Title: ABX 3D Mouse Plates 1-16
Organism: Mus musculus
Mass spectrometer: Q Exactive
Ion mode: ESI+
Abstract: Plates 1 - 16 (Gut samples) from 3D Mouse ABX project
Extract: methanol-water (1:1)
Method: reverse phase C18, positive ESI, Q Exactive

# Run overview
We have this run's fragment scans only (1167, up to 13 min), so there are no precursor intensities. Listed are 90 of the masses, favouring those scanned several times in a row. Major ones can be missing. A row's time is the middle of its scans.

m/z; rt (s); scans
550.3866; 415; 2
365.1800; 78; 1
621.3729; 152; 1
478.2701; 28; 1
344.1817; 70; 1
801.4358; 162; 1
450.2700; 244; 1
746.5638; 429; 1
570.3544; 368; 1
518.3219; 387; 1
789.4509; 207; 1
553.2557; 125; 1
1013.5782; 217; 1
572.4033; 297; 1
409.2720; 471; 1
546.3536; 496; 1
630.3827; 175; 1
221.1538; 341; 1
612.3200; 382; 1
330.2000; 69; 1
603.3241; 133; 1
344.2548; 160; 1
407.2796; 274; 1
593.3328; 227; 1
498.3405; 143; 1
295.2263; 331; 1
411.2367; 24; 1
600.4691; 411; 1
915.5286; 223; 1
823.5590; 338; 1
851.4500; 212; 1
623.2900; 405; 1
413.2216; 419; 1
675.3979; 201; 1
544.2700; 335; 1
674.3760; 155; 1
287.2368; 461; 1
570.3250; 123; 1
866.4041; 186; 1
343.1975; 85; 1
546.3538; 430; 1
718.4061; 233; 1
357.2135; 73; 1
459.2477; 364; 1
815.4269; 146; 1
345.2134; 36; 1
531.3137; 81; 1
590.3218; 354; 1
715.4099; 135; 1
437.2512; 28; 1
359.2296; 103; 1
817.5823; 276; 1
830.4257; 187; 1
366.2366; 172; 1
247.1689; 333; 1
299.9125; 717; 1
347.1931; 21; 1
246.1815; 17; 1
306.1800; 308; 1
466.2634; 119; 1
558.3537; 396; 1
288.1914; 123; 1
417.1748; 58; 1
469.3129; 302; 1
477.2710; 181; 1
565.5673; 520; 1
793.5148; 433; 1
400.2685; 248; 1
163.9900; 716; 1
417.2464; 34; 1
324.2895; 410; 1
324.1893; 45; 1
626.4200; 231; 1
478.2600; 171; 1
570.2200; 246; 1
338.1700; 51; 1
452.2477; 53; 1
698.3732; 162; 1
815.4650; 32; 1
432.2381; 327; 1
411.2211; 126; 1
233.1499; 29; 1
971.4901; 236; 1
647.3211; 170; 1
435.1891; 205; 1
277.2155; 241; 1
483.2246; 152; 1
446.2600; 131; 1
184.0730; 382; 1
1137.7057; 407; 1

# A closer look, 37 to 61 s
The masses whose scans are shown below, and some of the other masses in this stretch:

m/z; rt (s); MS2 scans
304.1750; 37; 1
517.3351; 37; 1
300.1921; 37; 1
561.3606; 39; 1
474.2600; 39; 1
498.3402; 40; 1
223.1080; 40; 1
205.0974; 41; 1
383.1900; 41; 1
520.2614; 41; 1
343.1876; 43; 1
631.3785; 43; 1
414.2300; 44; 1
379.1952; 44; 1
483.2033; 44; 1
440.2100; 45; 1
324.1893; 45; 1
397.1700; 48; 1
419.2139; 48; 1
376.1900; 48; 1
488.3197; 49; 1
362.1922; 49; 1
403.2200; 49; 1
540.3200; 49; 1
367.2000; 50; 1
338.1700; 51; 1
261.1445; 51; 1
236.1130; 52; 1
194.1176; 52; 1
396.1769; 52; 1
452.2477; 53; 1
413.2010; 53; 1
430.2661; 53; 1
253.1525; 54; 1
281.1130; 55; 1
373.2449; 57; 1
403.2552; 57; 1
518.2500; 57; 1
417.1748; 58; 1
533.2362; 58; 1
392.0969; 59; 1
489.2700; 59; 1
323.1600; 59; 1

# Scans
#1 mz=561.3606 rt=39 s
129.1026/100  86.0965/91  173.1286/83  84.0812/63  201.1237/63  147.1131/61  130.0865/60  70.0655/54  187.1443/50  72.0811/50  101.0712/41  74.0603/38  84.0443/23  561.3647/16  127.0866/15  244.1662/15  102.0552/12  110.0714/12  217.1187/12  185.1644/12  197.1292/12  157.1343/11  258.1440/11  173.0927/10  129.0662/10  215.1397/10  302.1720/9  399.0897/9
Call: Likely formula C25H48N6O8 ([M+H]+, ion C25H49N6O8+). Estimated probability 0.97.
Peaks: 70.0655 = C4H8N+ | 72.0811 = C4H10N+ | 74.0603 = C3H8NO+ | 84.0443 = C4H6NO+ | 84.0812 = C5H10N+ | 86.0965 = C5H12N+ | 101.0712 = C4H9N2O+ | 102.0552 = C4H8NO2+ | 110.0714 = C5H8N3+ | 127.0866 = C6H11N2O+ | 129.0662 = C5H9N2O2+ | 129.1026 = C6H13N2O+ | 130.0865 = C6H12NO2+ | 147.1131 = C6H15N2O2+ | 157.1343 = C8H17N2O+ | 173.0927 = C7H13N2O3+ | 173.1286 = C8H17N2O2+ | 185.1644 = C10H21N2O+ | 187.1443 = C9H19N2O2+ | 197.1292 = C10H17N2O2+ | 201.1237 = C9H17N2O3+ | 215.1397 = C10H19N2O3+ | 244.1662 = C11H22N3O3+ | 302.1720 = C13H24N3O5+ | 561.3647 = C25H49N6O8+ precursor

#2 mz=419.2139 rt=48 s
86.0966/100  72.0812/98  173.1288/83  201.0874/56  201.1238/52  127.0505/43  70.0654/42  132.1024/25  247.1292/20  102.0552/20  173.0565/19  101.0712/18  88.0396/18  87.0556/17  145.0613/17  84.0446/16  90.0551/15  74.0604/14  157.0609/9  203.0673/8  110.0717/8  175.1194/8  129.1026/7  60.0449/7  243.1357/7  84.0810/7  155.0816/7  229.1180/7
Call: Likely formula C17H30N4O8 ([M+H]+, ion C17H31N4O8+). Estimated probability 0.84.
Peaks: 60.0449 = C2H6NO+ | 70.0654 = C4H8N+ | 72.0812 = C4H10N+ | 74.0604 = C3H8NO+ | 84.0446 = C4H6NO+ | 84.0810 = C5H10N+ | 86.0966 = C5H12N+ | 87.0556 = C3H7N2O+ | 88.0396 = C3H6NO2+ | 90.0551 = C3H8NO2+ | 101.0712 = C4H9N2O+ | 102.0552 = C4H8NO2+ | 110.0717 = C5H8N3+ | 127.0505 = C5H7N2O2+ | 129.1026 = C6H13N2O+ | 132.1024 = C6H14NO2+ | 145.0613 = C5H9N2O3+ | 155.0816 = C7H11N2O2+ | 157.0609 = C6H9N2O3+ | 173.0565 = C6H9N2O4+ | 173.1288 = C8H17N2O2+ | 175.1194 = C6H15N4O2+ | 201.0874 = C8H13N2O4+ | 201.1238 = C9H17N2O3+ | 203.0673 = C7H11N2O5+ | 229.1180 = C10H17N2O4+ (C7H14N2O4 lost) | 247.1292 = C10H19N2O5+ (C7H12N2O3 lost)

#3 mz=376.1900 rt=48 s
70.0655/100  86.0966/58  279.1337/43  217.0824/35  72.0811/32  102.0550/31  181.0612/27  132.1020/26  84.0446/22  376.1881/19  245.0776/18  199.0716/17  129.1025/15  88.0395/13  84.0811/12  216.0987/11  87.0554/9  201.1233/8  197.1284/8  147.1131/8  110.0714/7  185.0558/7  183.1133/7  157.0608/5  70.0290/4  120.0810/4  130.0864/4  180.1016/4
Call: Small ions: 147.1131 C6H15N2O2+, 132.1020 C6H14NO2+, 129.1025 C6H13N2O+, 110.0714 C5H8N3+, 102.0550 C4H8NO2+, 88.0395 C3H6NO2+, 87.0554 C3H7N2O+, 86.0966 C5H12N+, 84.0811 C5H10N+, 84.0446 C4H6NO+, 72.0811 C4H10N+, 70.0655 C4H8N+. Commonly read as 86.0966 (leucine or isoleucine immonium), 84.0446 (glutamate or glutamine fragment), 70.0655 (proline immonium), though other structures fit. Formula candidates: C16H30N3O5S+ 0.30.

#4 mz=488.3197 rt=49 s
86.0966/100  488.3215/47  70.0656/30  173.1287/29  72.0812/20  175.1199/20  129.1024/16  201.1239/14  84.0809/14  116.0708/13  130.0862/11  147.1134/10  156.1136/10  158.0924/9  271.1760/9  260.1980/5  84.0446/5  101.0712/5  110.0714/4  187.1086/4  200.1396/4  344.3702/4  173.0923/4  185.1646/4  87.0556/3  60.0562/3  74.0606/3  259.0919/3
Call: Small ions: 158.0924 C6H12N3O2+, 129.1024 C6H13N2O+, 116.0708 C5H10NO2+, 101.0712 C4H9N2O+, 86.0966 C5H12N+, 84.0809 C5H10N+, 84.0446 C4H6NO+, 72.0812 C4H10N+, 70.0656 C4H8N+. Commonly read as 86.0966 (leucine or isoleucine immonium), 70.0656 (proline immonium), though other structures fit.

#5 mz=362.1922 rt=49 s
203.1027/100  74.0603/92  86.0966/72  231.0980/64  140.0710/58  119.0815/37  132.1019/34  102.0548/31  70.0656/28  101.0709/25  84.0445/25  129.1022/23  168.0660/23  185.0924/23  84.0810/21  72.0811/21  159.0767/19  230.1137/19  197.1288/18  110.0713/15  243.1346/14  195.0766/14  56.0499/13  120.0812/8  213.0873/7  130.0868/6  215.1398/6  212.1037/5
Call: Likely formula C15H27N3O7 ([M+H]+, ion C15H28N3O7+). Estimated probability 0.98. Likely class: Polypeptides.
Candidates for C15H27N3O7 [M+H]+, with the chance of each: 0.25 Thr-Glu-Leu, CC(C)CC(NC(=O)C(CCC(=O)O)NC(=O)C(N)C(C)O)C(=O)O | 0.09 Thr-Glu-Ile, CCC(C)C(NC(=O)C(CCC(=O)O)NC(=O)C(N)C(C)O)C(=O)O | 0.66 none of these
Peaks: 56.0499 = C3H6N+ | 70.0656 = C4H8N+ | 72.0811 = C4H10N+ | 74.0603 = C3H8NO+ | 84.0445 = C4H6NO+ | 84.0810 = C5H10N+ | 86.0966 = C5H12N+ | 101.0709 = C4H9N2O+ | 102.0548 = C4H8NO2+ | 110.0713 = C5H8N3+ | 119.0815 = C4H11N2O2+ | 120.0812 = C8H10N+ | 129.1022 = C6H13N2O+ | 130.0868 = C6H12NO2+ | 132.1019 = C6H14NO2+ | 140.0710 = C7H10NO2+ | 159.0767 = C6H11N2O3+ | 168.0660 = C8H10NO3+ (C7H18N2O4 lost) | 185.0924 = C8H13N2O3+ (C7H15NO4 lost) | 195.0766 = C9H11N2O3+ | 197.1288 = C10H17N2O2+ (C5H11NO5 lost) | 203.1027 = C8H15N2O4+ (C7H13NO3 lost) | 212.1037 = C9H14N3O3+ (C6H14O4 lost) | 213.0873 = C9H13N2O4+ (C6H15NO3 lost) | 215.1398 = C10H19N2O3+ (C5H9NO4 lost) | 230.1137 = C9H16N3O4+ (C6H12O3 lost) | 231.0980 = C9H15N2O5+ (C6H13NO2 lost) | 243.1346 = C11H19N2O4+ (C4H9NO3 lost)

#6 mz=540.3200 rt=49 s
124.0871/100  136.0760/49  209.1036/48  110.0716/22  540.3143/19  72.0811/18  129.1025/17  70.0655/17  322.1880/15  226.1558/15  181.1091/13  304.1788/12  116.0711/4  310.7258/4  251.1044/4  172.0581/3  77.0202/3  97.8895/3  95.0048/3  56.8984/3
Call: Small ions: 136.0760 C8H10NO+, 129.1025 C6H13N2O+, 124.0871 C6H10N3+, 72.0811 C4H10N+, 70.0655 C4H8N+. Commonly read as 136.0760 (tyrosine immonium), 70.0655 (proline immonium), though other structures fit.

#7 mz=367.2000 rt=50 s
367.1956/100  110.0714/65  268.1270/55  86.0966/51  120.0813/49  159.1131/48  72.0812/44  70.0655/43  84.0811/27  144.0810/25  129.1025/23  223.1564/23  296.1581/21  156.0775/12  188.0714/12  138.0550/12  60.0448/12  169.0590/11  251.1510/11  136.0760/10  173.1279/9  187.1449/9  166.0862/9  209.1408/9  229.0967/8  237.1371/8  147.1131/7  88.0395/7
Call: Small ions: 159.1131 C7H15N2O2+, 147.1131 C6H15N2O2+, 144.0810 C10H10N+, 136.0760 C8H10NO+, 129.1025 C6H13N2O+, 120.0813 C8H10N+, 110.0714 C5H8N3+, 88.0395 C3H6NO2+, 86.0966 C5H12N+, 84.0811 C5H10N+, 72.0812 C4H10N+, 70.0655 C4H8N+, 60.0448 C2H6NO+. Commonly read as 136.0760 (tyrosine immonium), 120.0813 (phenylalanine immonium), 110.0714 (histidine immonium), though other structures fit.

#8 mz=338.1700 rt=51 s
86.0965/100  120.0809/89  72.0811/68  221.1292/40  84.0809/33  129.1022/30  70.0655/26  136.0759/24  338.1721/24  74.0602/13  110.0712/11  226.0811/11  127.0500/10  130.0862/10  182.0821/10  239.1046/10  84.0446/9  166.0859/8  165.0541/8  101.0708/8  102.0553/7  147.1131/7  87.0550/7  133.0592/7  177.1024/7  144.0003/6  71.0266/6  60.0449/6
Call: Tentatively Ala-Thr-Phe, CC(N)C(=O)NC(C(=O)NC(Cc1ccccc1)C(=O)O)C(C)O or a related isomer (C16H23N3O5, [M+H]+). Estimated probability 0.50.
Peaks: 60.0449 = C2H6NO+ | 70.0655 = C4H8N+ | 72.0811 = C4H10N+ | 74.0602 = C3H8NO+ | 84.0446 = C4H6NO+ | 84.0809 = C5H10N+ | 86.0965 = C5H12N+ | 87.0550 = C3H7N2O+ | 101.0708 = C4H9N2O+ | 102.0553 = C4H8NO2+ | 110.0712 = C5H8N3+ | 120.0809 = C8H10N+ | 127.0500 = C5H7N2O2+ | 129.1022 = C6H13N2O+ | 130.0862 = C6H12NO2+ | 136.0759 = C8H10NO+ | 147.1131 = C6H15N2O2+ (C10H9NO3 lost) | 165.0541 = C9H9O3+ (C7H15N3O2 lost) | 166.0859 = C9H12NO2+ (C7H12N2O3 lost) | 177.1024 = C10H13N2O+ (C6H11NO4 lost) | 182.0821 = C9H12NO3+ (C7H12N2O2 lost) | 221.1292 = C12H17N2O2+ (C4H7NO3 lost) | 338.1721 = C16H24N3O5+ precursor

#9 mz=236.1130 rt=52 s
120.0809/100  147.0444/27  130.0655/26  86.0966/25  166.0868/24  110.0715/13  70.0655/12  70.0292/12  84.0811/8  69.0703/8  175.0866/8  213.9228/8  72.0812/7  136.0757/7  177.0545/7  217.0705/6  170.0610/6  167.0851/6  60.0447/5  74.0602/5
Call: The ion is C9H18NO6+. This scan alone may not settle the call. Estimated probability 0.96.
Peaks: 69.0703 = C5H9+ (C4H9NO6 lost) | 147.0444 = C9H7O2+

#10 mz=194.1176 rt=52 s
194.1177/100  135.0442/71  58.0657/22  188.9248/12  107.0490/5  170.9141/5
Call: Tentatively (4-carboxyphenyl)methyl-trimethylazanium, C[N+](C)(C)Cc1ccc(C(=O)O)cc1 or a related isomer (C11H16NO2, [M]+). Estimated probability 0.51. Likely class: Benzene and substituted derivatives.
Candidates for C11H16NO2 [M]+, with the chance of each: 0.43 (4-carboxyphenyl)methyl-trimethylazanium, C[N+](C)(C)Cc1ccc(C(=O)O)cc1 | 0.03 (3-carboxyphenyl)methyl-trimethylazanium, C[N+](C)(C)Cc1cccc(C(=O)O)c1 | 0.54 none of these
Peaks: 58.0657 = C3H8N+ (C8H8O2 lost) | 107.0490 = C7H7O+ (C4H9NO lost) | 135.0442 = C8H7O2+ (C3H9N lost) | 194.1177 = C11H16NO2+ precursor

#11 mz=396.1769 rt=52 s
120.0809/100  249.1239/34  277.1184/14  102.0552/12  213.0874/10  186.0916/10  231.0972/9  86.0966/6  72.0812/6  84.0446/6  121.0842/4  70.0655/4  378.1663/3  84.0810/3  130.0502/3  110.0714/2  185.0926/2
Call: Tentatively Phe-Glu-Thr, CC(O)C(NC(=O)C(CCC(=O)O)NC(=O)C(N)Cc1ccccc1)C(=O)O or a related isomer (C18H25N3O7, [M+H]+). Estimated probability 0.52.
Candidates for C18H25N3O7 [M+H]+, with the chance of each: 0.40 Phe-Glu-Thr, CC(O)C(NC(=O)C(CCC(=O)O)NC(=O)C(N)Cc1ccccc1)C(=O)O | 0.20 Glu-Phe-Thr, CC(O)C(NC(=O)C(Cc1ccccc1)NC(=O)C(N)CCC(=O)O)C(=O)O | 0.40 none of these
Peaks: 72.0812 = C4H10N+ | 84.0446 = C4H6NO+ | 86.0966 = C5H12N+ | 102.0552 = C4H8NO2+ | 120.0809 = C8H10N+ | 186.0916 = C12H12NO+ | 213.0874 = C9H13N2O4+ (C9H13NO3 lost) | 231.0972 = C9H15N2O5+ (C9H11NO2 lost) | 249.1239 = C13H17N2O3+ (C5H9NO4 lost) | 277.1184 = C14H17N2O4+ (C4H9NO3 lost)

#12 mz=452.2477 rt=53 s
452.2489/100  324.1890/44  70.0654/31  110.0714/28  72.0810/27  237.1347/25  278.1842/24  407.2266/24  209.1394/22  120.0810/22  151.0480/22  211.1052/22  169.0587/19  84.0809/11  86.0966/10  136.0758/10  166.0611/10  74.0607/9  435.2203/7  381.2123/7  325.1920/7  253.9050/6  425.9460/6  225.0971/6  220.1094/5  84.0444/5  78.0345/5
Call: Likely formula C19H35N5O6 ([M+Na]+, ion C19H35N5NaO6+). Estimated probability 0.72.
Peaks: 70.0654 = C4H8N+ | 72.0810 = C4H10N+ | 74.0607 = C3H8NO+ | 78.0345 = C5H4N+ | 84.0444 = C4H6NO+ | 84.0809 = C5H10N+ | 86.0966 = C5H12N+ | 110.0714 = C5H8N3+ | 120.0810 = C8H10N+ | 136.0758 = C8H10NO+ | 151.0480 = C5H8N2NaO2+ | 166.0611 = C7H8N3O2+ | 169.0587 = C5H10N2NaO3+ | 211.1052 = C8H16N2NaO3+ | 278.1842 = C13H25N3NaO2+ (C6H10N2O4 lost) | 407.2266 = C18H32N4NaO5+ (CH3NO lost) | 435.2203 = C19H32N4NaO6+ (NH3 lost) | 452.2489 = C19H35N5NaO6+ precursor

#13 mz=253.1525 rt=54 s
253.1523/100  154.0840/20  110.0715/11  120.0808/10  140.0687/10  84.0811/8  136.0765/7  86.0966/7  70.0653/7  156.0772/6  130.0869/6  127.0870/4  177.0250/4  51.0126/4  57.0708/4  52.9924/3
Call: Likely formula C11H22N2O3 ([M+Na]+, ion C11H22N2NaO3+). Estimated probability 0.86. Likely class: Carboxylic acids and derivatives.
Peaks: 57.0708 = C4H9+ (C7H13N2NaO3 lost) | 70.0653 = C4H8N+ (C7H14NNaO3 lost) | 84.0811 = C5H10N+ (C6H12NNaO3 lost) | 86.0966 = C5H12N+ (C6H10NNaO3 lost) | 120.0808 = C8H10N+ | 127.0870 = C6H11N2O+ (C5H11NaO2 lost) | 130.0869 = C6H12NO2+ (C5H10NNaO lost) | 136.0765 = C8H10NO+ | 140.0687 = C5H11NNaO2+ (C6H11NO lost) | 154.0840 = C6H13NNaO2+ (C5H9NO lost) | 253.1523 = C11H22N2NaO3+ precursor

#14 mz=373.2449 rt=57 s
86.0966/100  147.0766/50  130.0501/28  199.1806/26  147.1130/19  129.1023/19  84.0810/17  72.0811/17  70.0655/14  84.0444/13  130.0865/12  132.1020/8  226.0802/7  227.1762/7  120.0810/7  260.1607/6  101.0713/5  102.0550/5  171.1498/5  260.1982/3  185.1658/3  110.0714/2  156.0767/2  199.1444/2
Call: Tentatively Ile-Ile-Gln, CCC(C)C(N)C(=O)NC(C(=O)NC(CCC(N)=O)C(=O)O)C(C)CC or a related isomer (C17H32N4O5, [M+H]+). Estimated probability 0.52.
Candidates for C17H32N4O5 [M+H]+, with the chance of each: 0.16 Ile-Ile-Gln, CCC(C)C(N)C(=O)NC(C(=O)NC(CCC(N)=O)C(=O)O)C(C)CC | 0.05 Ile-Leu-Gln, CCC(C)C(N)C(=O)NC(CC(C)C)C(=O)NC(CCC(N)=O)C(=O)O | 0.04 Leu-Ile-Gln, CCC(C)C(NC(=O)C(N)CC(C)C)C(=O)NC(CCC(N)=O)C(=O)O | 0.04 Leu-Leu-Gln, CC(C)CC(N)C(=O)NC(CC(C)C)C(=O)NC(CCC(N)=O)C(=O)O | 0.71 none of these
Peaks: 70.0655 = C4H8N+ | 72.0811 = C4H10N+ | 84.0444 = C4H6NO+ | 84.0810 = C5H10N+ | 86.0966 = C5H12N+ | 101.0713 = C4H9N2O+ | 102.0550 = C4H8NO2+ | 120.0810 = C8H10N+ | 129.1023 = C6H13N2O+ | 130.0501 = C5H8NO3+ | 130.0865 = C6H12NO2+ | 132.1020 = C6H14NO2+ | 147.0766 = C5H11N2O3+ | 147.1130 = C6H15N2O2+ | 171.1498 = C9H19N2O+ | 199.1806 = C11H23N2O+ (C6H10N2O4 lost) | 227.1762 = C12H23N2O2+ (C5H10N2O3 lost) | 260.1607 = C11H22N3O4+ (C6H11NO lost)

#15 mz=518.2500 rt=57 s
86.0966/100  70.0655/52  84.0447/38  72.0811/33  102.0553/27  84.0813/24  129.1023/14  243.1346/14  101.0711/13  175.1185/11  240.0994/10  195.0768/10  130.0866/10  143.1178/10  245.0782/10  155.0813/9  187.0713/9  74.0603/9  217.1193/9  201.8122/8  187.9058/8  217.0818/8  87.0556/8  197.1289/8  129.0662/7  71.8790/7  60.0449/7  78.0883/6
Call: Small ions: 130.0866 C6H12NO2+, 129.0662 C5H9N2O2+, 102.0553 C4H8NO2+, 101.0711 C4H9N2O+, 87.0556 C3H7N2O+, 86.0966 C5H12N+, 84.0813 C5H10N+, 84.0447 C4H6NO+, 74.0603 C3H8NO+, 72.0811 C4H10N+, 70.0655 C4H8N+, 60.0449 C2H6NO+. Commonly read as 86.0966 (leucine or isoleucine immonium), 84.0813 (lysine or pipecolate immonium), 84.0447 (glutamate or glutamine fragment), though other structures fit.

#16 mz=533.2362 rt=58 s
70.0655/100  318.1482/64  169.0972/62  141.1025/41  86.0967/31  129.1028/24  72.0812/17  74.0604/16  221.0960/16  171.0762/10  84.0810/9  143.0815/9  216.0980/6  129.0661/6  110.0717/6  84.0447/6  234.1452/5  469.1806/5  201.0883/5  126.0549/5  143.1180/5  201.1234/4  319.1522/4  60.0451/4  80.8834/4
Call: Likely formula C21H36N6O8S ([M+H]+, ion C21H37N6O8S+). Estimated probability 0.75.
Candidates for C21H36N6O8S [M+H]+, with the chance of each: 0.11 CSCCC(NC(=O)C(C)NC(=O)C1CCCN1C(=O)C(NC(=O)C(N)CC(N)=O)C(C)O)C(=O)O (in silico) | 0.89 none of these
Peaks: 60.0451 = C2H6NO+ | 70.0655 = C4H8N+ | 72.0812 = C4H10N+ | 74.0604 = C3H8NO+ | 84.0447 = C4H6NO+ | 84.0810 = C5H10N+ | 86.0967 = C5H12N+ | 110.0717 = C5H8N3+ | 126.0549 = C6H8NO2+ | 129.0661 = C5H9N2O2+ | 129.1028 = C6H13N2O+ | 141.1025 = C7H13N2O+ | 143.0815 = C6H11N2O2+ | 143.1180 = C7H15N2O+ | 169.0972 = C8H13N2O2+ | 171.0762 = C7H11N2O3+ | 201.1234 = C9H17N2O3+ | 216.0980 = C8H14N3O4+ | 234.1452 = C9H20N3O4+ | 318.1482 = C13H24N3O4S+

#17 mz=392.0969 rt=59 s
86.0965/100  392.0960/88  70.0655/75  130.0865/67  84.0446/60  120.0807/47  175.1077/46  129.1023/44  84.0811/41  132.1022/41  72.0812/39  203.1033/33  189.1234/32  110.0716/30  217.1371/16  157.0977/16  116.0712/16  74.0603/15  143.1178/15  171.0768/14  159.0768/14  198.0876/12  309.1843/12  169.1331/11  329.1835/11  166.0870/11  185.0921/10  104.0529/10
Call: Likely formula C16H19NO9 ([M+Na]+, ion C16H19NNaO9+). This ion alone may not settle the call. Estimated probability 0.78.
Peaks: 70.0655 = C4H8N+ | 72.0812 = C4H10N+ | 74.0603 = C3H8NO+ | 84.0446 = C4H6NO+ | 84.0811 = C5H10N+ | 86.0965 = C5H12N+ | 116.0712 = C5H10NO2+ | 120.0807 = C8H10N+ | 130.0865 = C6H12NO2+ | 132.1022 = C6H14NO2+ | 166.0870 = C9H12NO2+ | 392.0960 = C16H19NNaO9+ precursor

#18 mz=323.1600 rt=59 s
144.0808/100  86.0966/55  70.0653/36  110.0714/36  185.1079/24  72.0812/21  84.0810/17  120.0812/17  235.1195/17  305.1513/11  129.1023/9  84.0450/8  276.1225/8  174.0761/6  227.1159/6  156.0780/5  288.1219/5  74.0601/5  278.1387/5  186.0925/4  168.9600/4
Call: Likely formula C16H22N2O5 ([M+H]+, ion C16H23N2O5+). Estimated probability 0.98.
Peaks: 70.0653 = C4H8N+ | 72.0812 = C4H10N+ | 74.0601 = C3H8NO+ | 84.0450 = C4H6NO+ | 84.0810 = C5H10N+ | 86.0966 = C5H12N+ | 120.0812 = C8H10N+ | 129.1023 = C6H13N2O+ (C10H10O4 lost) | 144.0808 = C10H10N+ (C6H13NO5 lost) | 174.0761 = C7H12NO4+ (C9H11NO lost) | 185.1079 = C12H13N2+ (C4H10O5 lost) | 186.0925 = C12H12NO+ (C4H11NO4 lost) | 235.1195 = C13H17NO3+• | 276.1225 = C15H18NO4+ (CH5NO lost) | 278.1387 = C15H20NO4+ (CH3NO lost) | 288.1219 = C16H18NO4+ (H2O + NH3 lost) | 305.1513 = C16H21N2O4+ (H2O lost)

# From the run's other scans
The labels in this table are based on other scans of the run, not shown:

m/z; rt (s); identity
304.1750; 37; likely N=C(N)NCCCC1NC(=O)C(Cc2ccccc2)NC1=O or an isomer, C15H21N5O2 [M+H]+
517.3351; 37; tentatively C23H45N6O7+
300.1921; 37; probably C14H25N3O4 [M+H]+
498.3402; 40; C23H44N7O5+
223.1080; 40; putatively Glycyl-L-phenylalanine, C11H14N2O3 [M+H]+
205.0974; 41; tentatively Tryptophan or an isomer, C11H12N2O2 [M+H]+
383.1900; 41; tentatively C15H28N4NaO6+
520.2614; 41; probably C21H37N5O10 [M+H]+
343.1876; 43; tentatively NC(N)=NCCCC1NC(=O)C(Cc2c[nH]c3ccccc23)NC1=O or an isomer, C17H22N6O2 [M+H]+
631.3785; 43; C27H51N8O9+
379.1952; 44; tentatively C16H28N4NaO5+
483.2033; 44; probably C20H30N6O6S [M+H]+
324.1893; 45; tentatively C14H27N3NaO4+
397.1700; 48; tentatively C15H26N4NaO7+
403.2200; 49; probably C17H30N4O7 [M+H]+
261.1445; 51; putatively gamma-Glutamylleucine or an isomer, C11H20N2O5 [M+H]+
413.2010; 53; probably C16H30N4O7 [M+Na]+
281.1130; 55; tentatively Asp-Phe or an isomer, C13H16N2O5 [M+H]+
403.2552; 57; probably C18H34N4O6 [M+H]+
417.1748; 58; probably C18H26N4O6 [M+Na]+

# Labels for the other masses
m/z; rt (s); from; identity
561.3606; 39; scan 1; probably C25H48N6O8 [M+H]+
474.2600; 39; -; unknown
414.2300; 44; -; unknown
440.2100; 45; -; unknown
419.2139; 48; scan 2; probably C17H30N4O8 [M+H]+
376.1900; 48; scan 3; unknown
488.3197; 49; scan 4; unknown
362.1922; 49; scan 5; probably C15H27N3O7 [M+H]+
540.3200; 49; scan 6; unknown
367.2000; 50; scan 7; unknown
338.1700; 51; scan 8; tentatively Ala-Thr-Phe or an isomer, C16H23N3O5 [M+H]+
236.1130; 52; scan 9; probably C9H18NO6+
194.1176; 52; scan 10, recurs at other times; tentatively (4-carboxyphenyl)methyl-trimethylazanium or an isomer, C11H16NO2 [M]+, usually a lab contaminant (perhaps background, or a peak's tail)
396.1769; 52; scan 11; tentatively Phe-Glu-Thr or an isomer, C18H25N3O7 [M+H]+
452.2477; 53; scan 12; probably C19H35N5O6 [M+Na]+
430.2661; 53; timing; probably [M+H]+ of the molecule that gives 452.2477 (C19H35N5O6)
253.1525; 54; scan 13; probably C11H22N2O3 [M+Na]+
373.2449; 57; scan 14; tentatively Ile-Ile-Gln or an isomer, C17H32N4O5 [M+H]+
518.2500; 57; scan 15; unknown
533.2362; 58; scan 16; probably C21H36N6O8S [M+H]+
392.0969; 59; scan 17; probably C16H19NO9 [M+Na]+
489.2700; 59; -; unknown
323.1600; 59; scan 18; probably C16H22N2O5 [M+H]+

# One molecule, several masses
- At 53 s, 2 masses probably come from one molecule, C19H35N5O6: 452.2477 [M+Na]+ and 430.2661 [M+H]+.